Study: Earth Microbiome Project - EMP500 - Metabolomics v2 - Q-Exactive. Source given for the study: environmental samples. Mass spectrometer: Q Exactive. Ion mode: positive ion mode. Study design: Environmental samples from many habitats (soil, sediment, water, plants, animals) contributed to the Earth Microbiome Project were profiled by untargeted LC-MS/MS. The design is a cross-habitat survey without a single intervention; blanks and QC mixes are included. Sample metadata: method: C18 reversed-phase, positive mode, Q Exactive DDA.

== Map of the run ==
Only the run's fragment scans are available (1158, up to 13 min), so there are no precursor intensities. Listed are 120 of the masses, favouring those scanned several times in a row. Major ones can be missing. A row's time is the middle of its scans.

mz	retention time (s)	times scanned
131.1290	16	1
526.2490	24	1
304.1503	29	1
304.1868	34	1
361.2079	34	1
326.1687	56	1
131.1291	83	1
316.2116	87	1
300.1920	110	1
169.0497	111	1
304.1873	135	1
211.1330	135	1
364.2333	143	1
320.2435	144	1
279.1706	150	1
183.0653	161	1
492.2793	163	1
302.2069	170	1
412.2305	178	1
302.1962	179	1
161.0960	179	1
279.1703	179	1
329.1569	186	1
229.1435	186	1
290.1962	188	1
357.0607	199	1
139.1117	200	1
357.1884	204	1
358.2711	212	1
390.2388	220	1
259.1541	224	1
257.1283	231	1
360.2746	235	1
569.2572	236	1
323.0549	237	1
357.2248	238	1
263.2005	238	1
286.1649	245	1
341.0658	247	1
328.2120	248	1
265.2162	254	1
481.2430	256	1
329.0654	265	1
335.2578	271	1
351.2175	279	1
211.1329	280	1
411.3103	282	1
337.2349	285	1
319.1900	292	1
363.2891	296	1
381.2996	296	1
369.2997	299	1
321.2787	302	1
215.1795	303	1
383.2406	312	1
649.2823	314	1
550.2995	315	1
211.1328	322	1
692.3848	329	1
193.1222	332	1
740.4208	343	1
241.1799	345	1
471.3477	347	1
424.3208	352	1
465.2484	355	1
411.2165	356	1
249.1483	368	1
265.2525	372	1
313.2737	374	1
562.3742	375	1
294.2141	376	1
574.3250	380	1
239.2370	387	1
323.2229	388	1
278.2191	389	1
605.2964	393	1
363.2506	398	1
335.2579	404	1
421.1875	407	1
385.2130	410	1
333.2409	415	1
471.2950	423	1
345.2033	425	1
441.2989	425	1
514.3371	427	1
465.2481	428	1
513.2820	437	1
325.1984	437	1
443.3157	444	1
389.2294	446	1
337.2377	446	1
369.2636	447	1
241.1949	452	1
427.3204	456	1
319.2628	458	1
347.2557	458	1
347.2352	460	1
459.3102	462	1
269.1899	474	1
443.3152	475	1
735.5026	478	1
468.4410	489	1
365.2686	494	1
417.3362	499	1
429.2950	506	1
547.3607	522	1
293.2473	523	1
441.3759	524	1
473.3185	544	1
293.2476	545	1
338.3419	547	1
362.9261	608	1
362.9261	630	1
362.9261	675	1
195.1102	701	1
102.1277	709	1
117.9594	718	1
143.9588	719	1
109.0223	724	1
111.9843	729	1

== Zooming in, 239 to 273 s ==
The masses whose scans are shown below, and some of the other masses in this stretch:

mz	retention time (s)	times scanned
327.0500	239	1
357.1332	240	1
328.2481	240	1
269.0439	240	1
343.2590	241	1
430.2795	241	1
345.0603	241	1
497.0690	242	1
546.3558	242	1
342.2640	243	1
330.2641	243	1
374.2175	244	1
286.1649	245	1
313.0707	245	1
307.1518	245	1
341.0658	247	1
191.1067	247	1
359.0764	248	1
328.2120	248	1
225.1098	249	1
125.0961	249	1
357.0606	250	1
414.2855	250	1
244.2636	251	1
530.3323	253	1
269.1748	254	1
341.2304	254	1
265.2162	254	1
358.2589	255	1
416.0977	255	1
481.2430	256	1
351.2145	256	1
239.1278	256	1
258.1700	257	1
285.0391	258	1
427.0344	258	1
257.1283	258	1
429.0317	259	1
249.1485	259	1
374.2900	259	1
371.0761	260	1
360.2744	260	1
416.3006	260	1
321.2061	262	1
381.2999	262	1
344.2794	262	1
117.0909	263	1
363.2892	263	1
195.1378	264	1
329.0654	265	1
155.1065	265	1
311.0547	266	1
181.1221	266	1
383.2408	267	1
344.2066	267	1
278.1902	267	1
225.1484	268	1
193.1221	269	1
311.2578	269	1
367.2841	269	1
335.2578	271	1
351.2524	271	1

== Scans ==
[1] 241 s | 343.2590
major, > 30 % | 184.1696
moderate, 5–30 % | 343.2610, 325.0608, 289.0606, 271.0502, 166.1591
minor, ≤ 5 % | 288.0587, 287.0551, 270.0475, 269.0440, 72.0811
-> By mass alone: 166.1591 C11H20N+. Formula candidates: C18H35N2O4+ 0.28.

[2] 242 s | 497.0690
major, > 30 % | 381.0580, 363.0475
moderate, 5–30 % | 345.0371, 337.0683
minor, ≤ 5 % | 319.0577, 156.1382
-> C22H18NaO12+; most likely C22H18O12 as [M+Na]+. No structure assigned. Estimated probability 0.99.
Possible structures for C22H18O12 [M+Na]+ (probability):
Cc1cc(O)c(CO)c2c1C(=O)Oc1c(COC(=O)C=CC(=O)O)c(O)c(C(=O)O)c(C)c1O2, p=0.10
something else, p=0.90
Peak formulas, by exact mass:
337.0683 C17H14NaO6+
345.0371 C18H10NaO6+
363.0475 C18H12NaO7+
381.0580 C18H14NaO8+

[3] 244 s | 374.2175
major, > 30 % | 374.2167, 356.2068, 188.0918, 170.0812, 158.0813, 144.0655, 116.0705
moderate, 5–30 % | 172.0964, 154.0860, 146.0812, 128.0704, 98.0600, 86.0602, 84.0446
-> C18H32NO7+; most likely C18H31NO7 as [M+H]+. No structure assigned. Estimated probability 0.78.
Peak formulas, by exact mass:
84.0446 C4H6NO+
86.0602 C4H8NO+
98.0600 C5H8NO+
116.0705 C5H10NO2+
128.0704 C6H10NO2+
144.0655 C6H10NO3+
146.0812 C6H12NO3+
154.0860 C8H12NO2+
158.0813 C7H12NO3+
170.0812 C8H12NO3+
172.0964 C8H14NO3+
188.0918 C8H14NO4+
356.2068 C18H30NO6+ (H2O lost)
374.2167 C18H32NO7+ (precursor)

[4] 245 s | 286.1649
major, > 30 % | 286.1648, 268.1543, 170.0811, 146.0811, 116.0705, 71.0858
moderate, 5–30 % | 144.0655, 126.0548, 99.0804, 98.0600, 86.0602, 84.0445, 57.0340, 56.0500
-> C14H24NO5+; most likely C14H23NO5 as [M+H]+. No structure assigned. Estimated probability 0.72.
Peak formulas, by exact mass:
56.0500 C3H6N+
57.0340 C3H5O+
71.0858 C5H11+
84.0445 C4H6NO+
86.0602 C4H8NO+
98.0600 C5H8NO+
99.0804 C6H11O+
116.0705 C5H10NO2+
126.0548 C6H8NO2+
144.0655 C6H10NO3+
146.0811 C6H12NO3+
170.0811 C8H12NO3+
268.1543 C14H22NO4+ (H2O lost)
286.1648 C14H24NO5+ (precursor)

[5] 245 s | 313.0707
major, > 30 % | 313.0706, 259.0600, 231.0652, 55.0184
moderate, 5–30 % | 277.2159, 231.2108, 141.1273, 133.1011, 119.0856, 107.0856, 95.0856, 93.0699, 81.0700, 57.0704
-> Composition C17H13O6+; not identified further. Estimated probability 0.98.
Peak formulas, by exact mass:
55.0184 C3H3O+
231.0652 C13H11O4+ (C4H2O2 lost)
259.0600 C14H11O5+ (C3H2O lost)
313.0706 C17H13O6+ (precursor)

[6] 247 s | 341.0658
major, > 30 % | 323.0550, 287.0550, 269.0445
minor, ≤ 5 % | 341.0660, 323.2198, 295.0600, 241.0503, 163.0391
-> Composition C18H13O7+; not identified further. Estimated probability 1.00.
Peak formulas, by exact mass:
269.0445 C15H9O5+ (C3H4O2 lost)
287.0550 C15H11O6+ (C3H2O lost)
323.0550 C18H11O6+ (H2O lost)
341.0660 C18H13O7+ (precursor)

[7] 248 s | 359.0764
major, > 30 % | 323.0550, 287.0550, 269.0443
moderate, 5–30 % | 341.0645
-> Composition C18H15O8+; not identified further. Estimated probability 1.00.
Peak formulas, by exact mass:
269.0443 C15H9O5+ (C3H6O3 lost)
287.0550 C15H11O6+ (C3H4O2 lost)
323.0550 C18H11O6+ (2 H2O lost)
341.0645 C18H13O7+ (H2O lost)

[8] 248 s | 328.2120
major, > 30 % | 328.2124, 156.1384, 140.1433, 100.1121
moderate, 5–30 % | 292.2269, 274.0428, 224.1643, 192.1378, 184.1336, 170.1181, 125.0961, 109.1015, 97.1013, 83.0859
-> Tentative composition C17H30NO5+. Estimated probability 0.59.
Peak formulas, by exact mass:
83.0859 C6H11+
97.1013 C7H13+
100.1121 C6H14N+
109.1015 C8H13+
125.0961 C8H13O+
140.1433 C9H18N+
156.1384 C9H18NO+
170.1181 C9H16NO2+
184.1336 C10H18NO2+
192.1378 C12H18NO+
224.1643 C13H22NO2+
328.2124 C17H30NO5+ (precursor)

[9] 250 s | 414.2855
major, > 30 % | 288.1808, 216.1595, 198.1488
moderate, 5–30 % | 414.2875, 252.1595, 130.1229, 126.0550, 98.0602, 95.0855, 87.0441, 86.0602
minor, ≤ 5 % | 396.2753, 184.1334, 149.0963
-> Composition C22H40NO6+; not identified further. Estimated probability 0.97.
Peak formulas, by exact mass:
86.0602 C4H8NO+
87.0441 C4H7O2+
95.0855 C7H11+
98.0602 C5H8NO+
126.0550 C6H8NO2+
130.1229 C7H16NO+
149.0963 C10H13O+
198.1488 C11H20NO2+
216.1595 C11H22NO3+
252.1595 C14H22NO3+
288.1808 C14H26NO5+
396.2753 C22H38NO5+ (H2O lost)
414.2875 C22H40NO6+ (precursor)

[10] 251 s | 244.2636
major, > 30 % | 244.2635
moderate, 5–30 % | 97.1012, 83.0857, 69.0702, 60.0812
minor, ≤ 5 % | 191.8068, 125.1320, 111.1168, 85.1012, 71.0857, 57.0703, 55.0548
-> Composition C15H34NO+; not identified further. Estimated probability 1.00.
Peak formulas, by exact mass:
55.0548 C4H7+
57.0703 C4H9+
60.0812 C3H10N+
69.0702 C5H9+
71.0857 C5H11+
83.0857 C6H11+
85.1012 C6H13+
97.1012 C7H13+
111.1168 C8H15+
244.2635 C15H34NO+ (precursor)

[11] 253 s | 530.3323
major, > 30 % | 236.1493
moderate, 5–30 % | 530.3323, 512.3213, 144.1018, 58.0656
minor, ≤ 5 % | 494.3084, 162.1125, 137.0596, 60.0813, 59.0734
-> Tentative composition C27H48NO9+. Estimated probability 0.57.
Peak formulas, by exact mass:
58.0656 C3H8N+
144.1018 C7H14NO2+
236.1493 C10H22NO5+
512.3213 C27H46NO8+ (H2O lost)
530.3323 C27H48NO9+ (precursor)

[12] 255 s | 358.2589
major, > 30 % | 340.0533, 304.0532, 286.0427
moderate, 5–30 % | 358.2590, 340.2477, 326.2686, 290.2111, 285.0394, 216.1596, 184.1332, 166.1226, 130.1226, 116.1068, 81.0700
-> Composition C19H36NO5+; not identified further. A better scan would help confirm this. Some main peaks are unassigned, so the spectrum may be mixed.

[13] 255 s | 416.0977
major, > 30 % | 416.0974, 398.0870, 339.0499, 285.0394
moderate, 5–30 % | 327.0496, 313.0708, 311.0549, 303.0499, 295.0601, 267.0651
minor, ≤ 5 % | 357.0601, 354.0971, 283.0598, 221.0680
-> Composition C20H18NO9+; not identified further. Estimated probability 1.00.
Peak formulas, by exact mass:
267.0651 C16H11O4+
285.0394 C15H9O6+
295.0601 C17H11O5+
303.0499 C15H11O7+
311.0549 C17H11O6+
313.0708 C17H13O6+
327.0496 C17H11O7+ (C3H7NO2 lost)
339.0499 C18H11O7+ (C2H7NO2 lost)
357.0601 C18H13O8+ (C2H5NO lost)
398.0870 C20H16NO8+ (H2O lost)
416.0974 C20H18NO9+ (precursor)

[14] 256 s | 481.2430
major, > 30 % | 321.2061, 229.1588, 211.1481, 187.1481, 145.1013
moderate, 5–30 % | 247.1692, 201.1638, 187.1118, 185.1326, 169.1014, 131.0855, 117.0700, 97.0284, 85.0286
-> Composition C25H37O9+; not identified further. Estimated probability 0.97.
Peak formulas, by exact mass:
85.0286 C4H5O2+
97.0284 C5H5O2+
117.0700 C9H9+
169.1014 C13H13+
185.1326 C14H17+
187.1118 C13H15O+
187.1481 C14H19+
201.1638 C15H21+
211.1481 C16H19+
229.1588 C16H21O+
247.1692 C16H23O2+
321.2061 C19H29O4+

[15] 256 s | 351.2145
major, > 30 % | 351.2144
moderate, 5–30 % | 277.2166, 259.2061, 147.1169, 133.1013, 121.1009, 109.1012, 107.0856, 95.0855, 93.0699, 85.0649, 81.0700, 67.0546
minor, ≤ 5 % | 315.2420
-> Tentative composition C18H32NaO5+. Estimated probability 0.72.
Peak formulas, by exact mass:
67.0546 C5H7+
81.0700 C6H9+
85.0649 C5H9O+
93.0699 C7H9+
95.0855 C7H11+
107.0856 C8H11+
109.1012 C8H13+
259.2061 C18H27O+
277.2166 C18H29O2+
351.2144 C18H32NaO5+ (precursor)

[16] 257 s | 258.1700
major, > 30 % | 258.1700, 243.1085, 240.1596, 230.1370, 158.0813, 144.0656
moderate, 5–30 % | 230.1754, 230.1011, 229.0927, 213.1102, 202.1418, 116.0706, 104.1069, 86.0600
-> C13H24NO4+; most likely C13H23NO4 as [M+H]+. No structure assigned.

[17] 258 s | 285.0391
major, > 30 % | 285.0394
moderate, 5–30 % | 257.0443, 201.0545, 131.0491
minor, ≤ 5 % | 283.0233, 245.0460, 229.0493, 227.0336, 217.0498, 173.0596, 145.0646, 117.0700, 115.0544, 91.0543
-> Level 4: C15H9O6+.
Peak formulas, by exact mass:
201.0545 C12H9O3+ (C3O3 lost)
227.0336 C13H7O4+ (C2H2O2 lost)
229.0493 C13H9O4+ (C2O2 lost)
257.0443 C14H9O5+ (CO lost)
285.0394 C15H9O6+ (precursor)

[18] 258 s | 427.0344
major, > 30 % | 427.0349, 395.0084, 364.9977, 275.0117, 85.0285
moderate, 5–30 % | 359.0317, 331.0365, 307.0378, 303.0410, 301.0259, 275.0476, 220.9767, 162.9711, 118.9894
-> C19H17Cl2O7+; most likely C19H16Cl2O7 as [M+H]+. No structure assigned. Estimated probability 0.80.
Peak formulas, by exact mass:
85.0285 C4H5O2+
118.9894 C4H4ClO2+
162.9711 C6H5Cl2O+
220.9767 C8H7Cl2O3+
275.0476 C15H12ClO3+
301.0259 C16H10ClO4+
303.0410 C16H12ClO4+
331.0365 C17H12ClO5+ (C2H5ClO2 lost)
359.0317 C18H12ClO6+
364.9977 C17H11Cl2O5+ (C2H6O2 lost)
395.0084 C18H13Cl2O6+ (CH4O lost)
427.0349 C19H17Cl2O7+ (precursor)

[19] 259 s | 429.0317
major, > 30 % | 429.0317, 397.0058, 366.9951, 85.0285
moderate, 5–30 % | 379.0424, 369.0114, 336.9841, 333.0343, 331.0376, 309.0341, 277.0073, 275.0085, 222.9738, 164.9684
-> Tentative composition C19H17Cl2O7+. The selected precursor is its M+2 isotope peak.

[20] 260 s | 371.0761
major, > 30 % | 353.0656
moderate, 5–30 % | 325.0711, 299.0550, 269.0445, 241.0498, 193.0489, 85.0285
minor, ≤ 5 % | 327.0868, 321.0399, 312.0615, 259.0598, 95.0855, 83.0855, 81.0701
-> Composition C19H15O8+; not identified further. Estimated probability 1.00.
Peak formulas, by exact mass:
85.0285 C4H5O2+
193.0489 C10H9O4+
241.0498 C14H9O4+
269.0445 C15H9O5+
299.0550 C16H11O6+ (C3H4O2 lost)
325.0711 C18H13O6+ (CH2O2 lost)
353.0656 C19H13O7+ (H2O lost)

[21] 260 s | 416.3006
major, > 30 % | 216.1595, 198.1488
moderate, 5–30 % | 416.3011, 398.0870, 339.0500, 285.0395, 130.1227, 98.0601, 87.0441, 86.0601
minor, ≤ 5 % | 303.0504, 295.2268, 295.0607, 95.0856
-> Composition C22H42NO6+; not identified further. Estimated probability 0.91.
Peak formulas, by exact mass:
86.0601 C4H8NO+
87.0441 C4H7O2+
95.0856 C7H11+
98.0601 C5H8NO+
130.1227 C7H16NO+
198.1488 C11H20NO2+
216.1595 C11H22NO3+
416.3011 C22H42NO6+ (precursor)

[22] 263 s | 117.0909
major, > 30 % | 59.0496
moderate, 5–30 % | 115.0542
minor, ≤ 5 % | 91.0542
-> Composition C6H13O2+; not identified further. Estimated probability 1.00.
Peak formulas, by exact mass:
59.0496 C3H7O+ (C3H6O lost)

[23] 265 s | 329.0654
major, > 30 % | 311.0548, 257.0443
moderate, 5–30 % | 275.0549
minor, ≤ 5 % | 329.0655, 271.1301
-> Composition C17H13O7+; not identified further. Estimated probability 1.00.
Peak formulas, by exact mass:
257.0443 C14H9O5+ (C3H4O2 lost)
275.0549 C14H11O6+ (C3H2O lost)
311.0548 C17H11O6+ (H2O lost)
329.0655 C17H13O7+ (precursor)

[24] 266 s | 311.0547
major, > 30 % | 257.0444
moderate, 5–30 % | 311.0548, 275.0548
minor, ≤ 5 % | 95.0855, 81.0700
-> Tentative composition C17H11O6+. Estimated probability 0.51.
Peak formulas, by exact mass:
257.0444 C14H9O5+ (C3H2O lost)
311.0548 C17H11O6+ (precursor)

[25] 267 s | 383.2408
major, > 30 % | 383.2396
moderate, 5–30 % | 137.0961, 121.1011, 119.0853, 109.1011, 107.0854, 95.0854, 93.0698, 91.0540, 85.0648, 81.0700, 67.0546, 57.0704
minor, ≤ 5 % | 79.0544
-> Tentative composition C19H36NaO6+. Another ion of the same compound would help confirm this. Estimated probability 0.53.
Peak formulas, by exact mass:
57.0704 C4H9+
67.0546 C5H7+
79.0544 C6H7+
81.0700 C6H9+
85.0648 C5H9O+
91.0540 C7H7+
93.0698 C7H9+
95.0854 C7H11+
107.0854 C8H11+
109.1011 C8H13+
119.0853 C9H11+
137.0961 C9H13O+
383.2396 C19H36NaO6+ (precursor)

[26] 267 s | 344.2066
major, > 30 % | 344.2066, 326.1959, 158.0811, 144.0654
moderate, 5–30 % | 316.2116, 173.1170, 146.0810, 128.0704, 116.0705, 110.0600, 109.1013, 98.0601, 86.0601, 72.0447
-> Composition C17H30NO6+; not identified further. Estimated probability 0.99.
Peak formulas, by exact mass:
72.0447 C3H6NO+
86.0601 C4H8NO+
98.0601 C5H8NO+
109.1013 C8H13+
110.0600 C6H8NO+
116.0705 C5H10NO2+
128.0704 C6H10NO2+
144.0654 C6H10NO3+
146.0810 C6H12NO3+
158.0811 C7H12NO3+
173.1170 C9H17O3+
316.2116 C16H30NO5+ (CO lost)
326.1959 C17H28NO5+ (H2O lost)
344.2066 C17H30NO6+ (precursor)

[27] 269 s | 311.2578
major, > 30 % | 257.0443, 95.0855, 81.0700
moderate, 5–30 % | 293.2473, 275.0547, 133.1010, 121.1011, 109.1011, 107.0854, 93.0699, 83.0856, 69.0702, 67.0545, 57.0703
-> Composition C19H35O3+; not identified further. Estimated probability 0.99.
Peak formulas, by exact mass:
57.0703 C4H9+
67.0545 C5H7+
69.0702 C5H9+
81.0700 C6H9+
83.0856 C6H11+
93.0699 C7H9+
95.0855 C7H11+
107.0854 C8H11+
109.1011 C8H13+
293.2473 C19H33O2+ (H2O lost)

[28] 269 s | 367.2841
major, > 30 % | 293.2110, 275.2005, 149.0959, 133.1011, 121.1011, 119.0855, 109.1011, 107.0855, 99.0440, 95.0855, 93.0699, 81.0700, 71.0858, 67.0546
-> Composition C22H39O4+; not identified further. Estimated probability 0.99.
Peak formulas, by exact mass:
67.0546 C5H7+
71.0858 C5H11+
81.0700 C6H9+
93.0699 C7H9+
95.0855 C7H11+
99.0440 C5H7O2+
107.0855 C8H11+
109.1011 C8H13+
119.0855 C9H11+
149.0959 C10H13O+
293.2110 C18H29O3+ (C4H10O lost)

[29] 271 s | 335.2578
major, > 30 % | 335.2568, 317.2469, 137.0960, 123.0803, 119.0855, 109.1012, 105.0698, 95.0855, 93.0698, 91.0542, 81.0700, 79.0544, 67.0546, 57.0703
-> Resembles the [M+H]+ spectrum of FA 20:4 (m/z 305.2475); the precursor differs by +CH2O. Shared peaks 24, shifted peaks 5. So [M+H]+ of C21H34O3. The scaffold is a hypothesis.
Peak formulas, by exact mass:
57.0703 C4H9+
67.0546 C5H7+
79.0544 C6H7+
81.0700 C6H9+
91.0542 C7H7+
93.0698 C7H9+
95.0855 C7H11+
105.0698 C8H9+
109.1012 C8H13+
119.0855 C9H11+
123.0803 C8H11O+
137.0960 C9H13O+
317.2469 C21H33O2+ (H2O lost)
335.2568 C21H35O3+ (precursor)

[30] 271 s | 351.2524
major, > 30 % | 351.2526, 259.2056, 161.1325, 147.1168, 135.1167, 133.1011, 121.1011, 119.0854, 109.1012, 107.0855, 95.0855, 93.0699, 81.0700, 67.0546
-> Tentatively the lipid MG 18:4 (C21H34O4, [M+H]+). Estimated probability 0.68.
Peak formulas, by exact mass:
67.0546 C5H7+
81.0700 C6H9+
93.0699 C7H9+
95.0855 C7H11+
107.0855 C8H11+
109.1012 C8H13+
119.0854 C9H11+
161.1325 C12H17+
259.2056 C18H27O+ (C3H8O3 lost)
351.2526 C21H35O4+ (precursor)

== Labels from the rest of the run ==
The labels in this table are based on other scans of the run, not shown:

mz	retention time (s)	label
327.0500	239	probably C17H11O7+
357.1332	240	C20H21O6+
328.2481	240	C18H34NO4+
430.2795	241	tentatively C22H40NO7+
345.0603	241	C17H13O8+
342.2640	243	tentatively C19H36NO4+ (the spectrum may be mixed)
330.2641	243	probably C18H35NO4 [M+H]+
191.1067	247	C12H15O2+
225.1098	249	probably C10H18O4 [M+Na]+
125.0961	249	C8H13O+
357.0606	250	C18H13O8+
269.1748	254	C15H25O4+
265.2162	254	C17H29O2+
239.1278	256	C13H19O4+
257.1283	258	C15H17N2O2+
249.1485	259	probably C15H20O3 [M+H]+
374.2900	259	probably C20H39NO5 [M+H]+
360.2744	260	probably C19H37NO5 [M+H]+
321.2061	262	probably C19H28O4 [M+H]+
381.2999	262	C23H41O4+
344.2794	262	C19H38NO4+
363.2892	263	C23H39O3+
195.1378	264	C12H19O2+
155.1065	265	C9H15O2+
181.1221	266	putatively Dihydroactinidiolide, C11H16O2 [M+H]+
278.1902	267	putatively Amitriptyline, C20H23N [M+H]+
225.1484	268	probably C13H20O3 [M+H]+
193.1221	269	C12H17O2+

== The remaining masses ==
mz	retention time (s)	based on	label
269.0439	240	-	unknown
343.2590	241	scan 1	unknown
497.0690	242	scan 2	probably C22H18O12 [M+Na]+
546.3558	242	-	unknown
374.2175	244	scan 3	probably C18H31NO7 [M+H]+
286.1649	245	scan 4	probably C14H23NO5 [M+H]+
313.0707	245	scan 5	C17H13O6+
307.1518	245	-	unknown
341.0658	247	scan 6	C18H13O7+
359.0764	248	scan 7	C18H15O8+
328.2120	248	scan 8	tentatively C17H30NO5+
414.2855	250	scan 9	C22H40NO6+
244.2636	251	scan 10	C15H34NO+
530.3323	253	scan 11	tentatively C27H48NO9+
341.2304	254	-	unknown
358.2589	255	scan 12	probably C19H36NO5+ (the spectrum may be mixed)
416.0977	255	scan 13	C20H18NO9+
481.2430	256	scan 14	C25H37O9+
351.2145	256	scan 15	tentatively C18H32NaO5+
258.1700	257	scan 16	probably C13H23NO4 [M+H]+
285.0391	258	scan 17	C15H9O6+
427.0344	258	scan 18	probably C19H16Cl2O7 [M+H]+
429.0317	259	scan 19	perhaps an isotope peak of C19H17Cl2O7+
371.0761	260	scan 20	C19H15O8+
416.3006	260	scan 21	C22H42NO6+
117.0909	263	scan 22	C6H13O2+
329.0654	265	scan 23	C17H13O7+
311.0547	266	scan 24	tentatively C17H11O6+
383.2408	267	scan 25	tentatively C19H36NaO6+
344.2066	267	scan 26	C17H30NO6+
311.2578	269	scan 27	C19H35O3+
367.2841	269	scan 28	C22H39O4+
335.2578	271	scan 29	probably C21H34O3 [M+H]+
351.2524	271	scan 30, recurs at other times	tentatively MG 18:4, C21H34O4 [M+H]+ (perhaps background, or a peak's tail)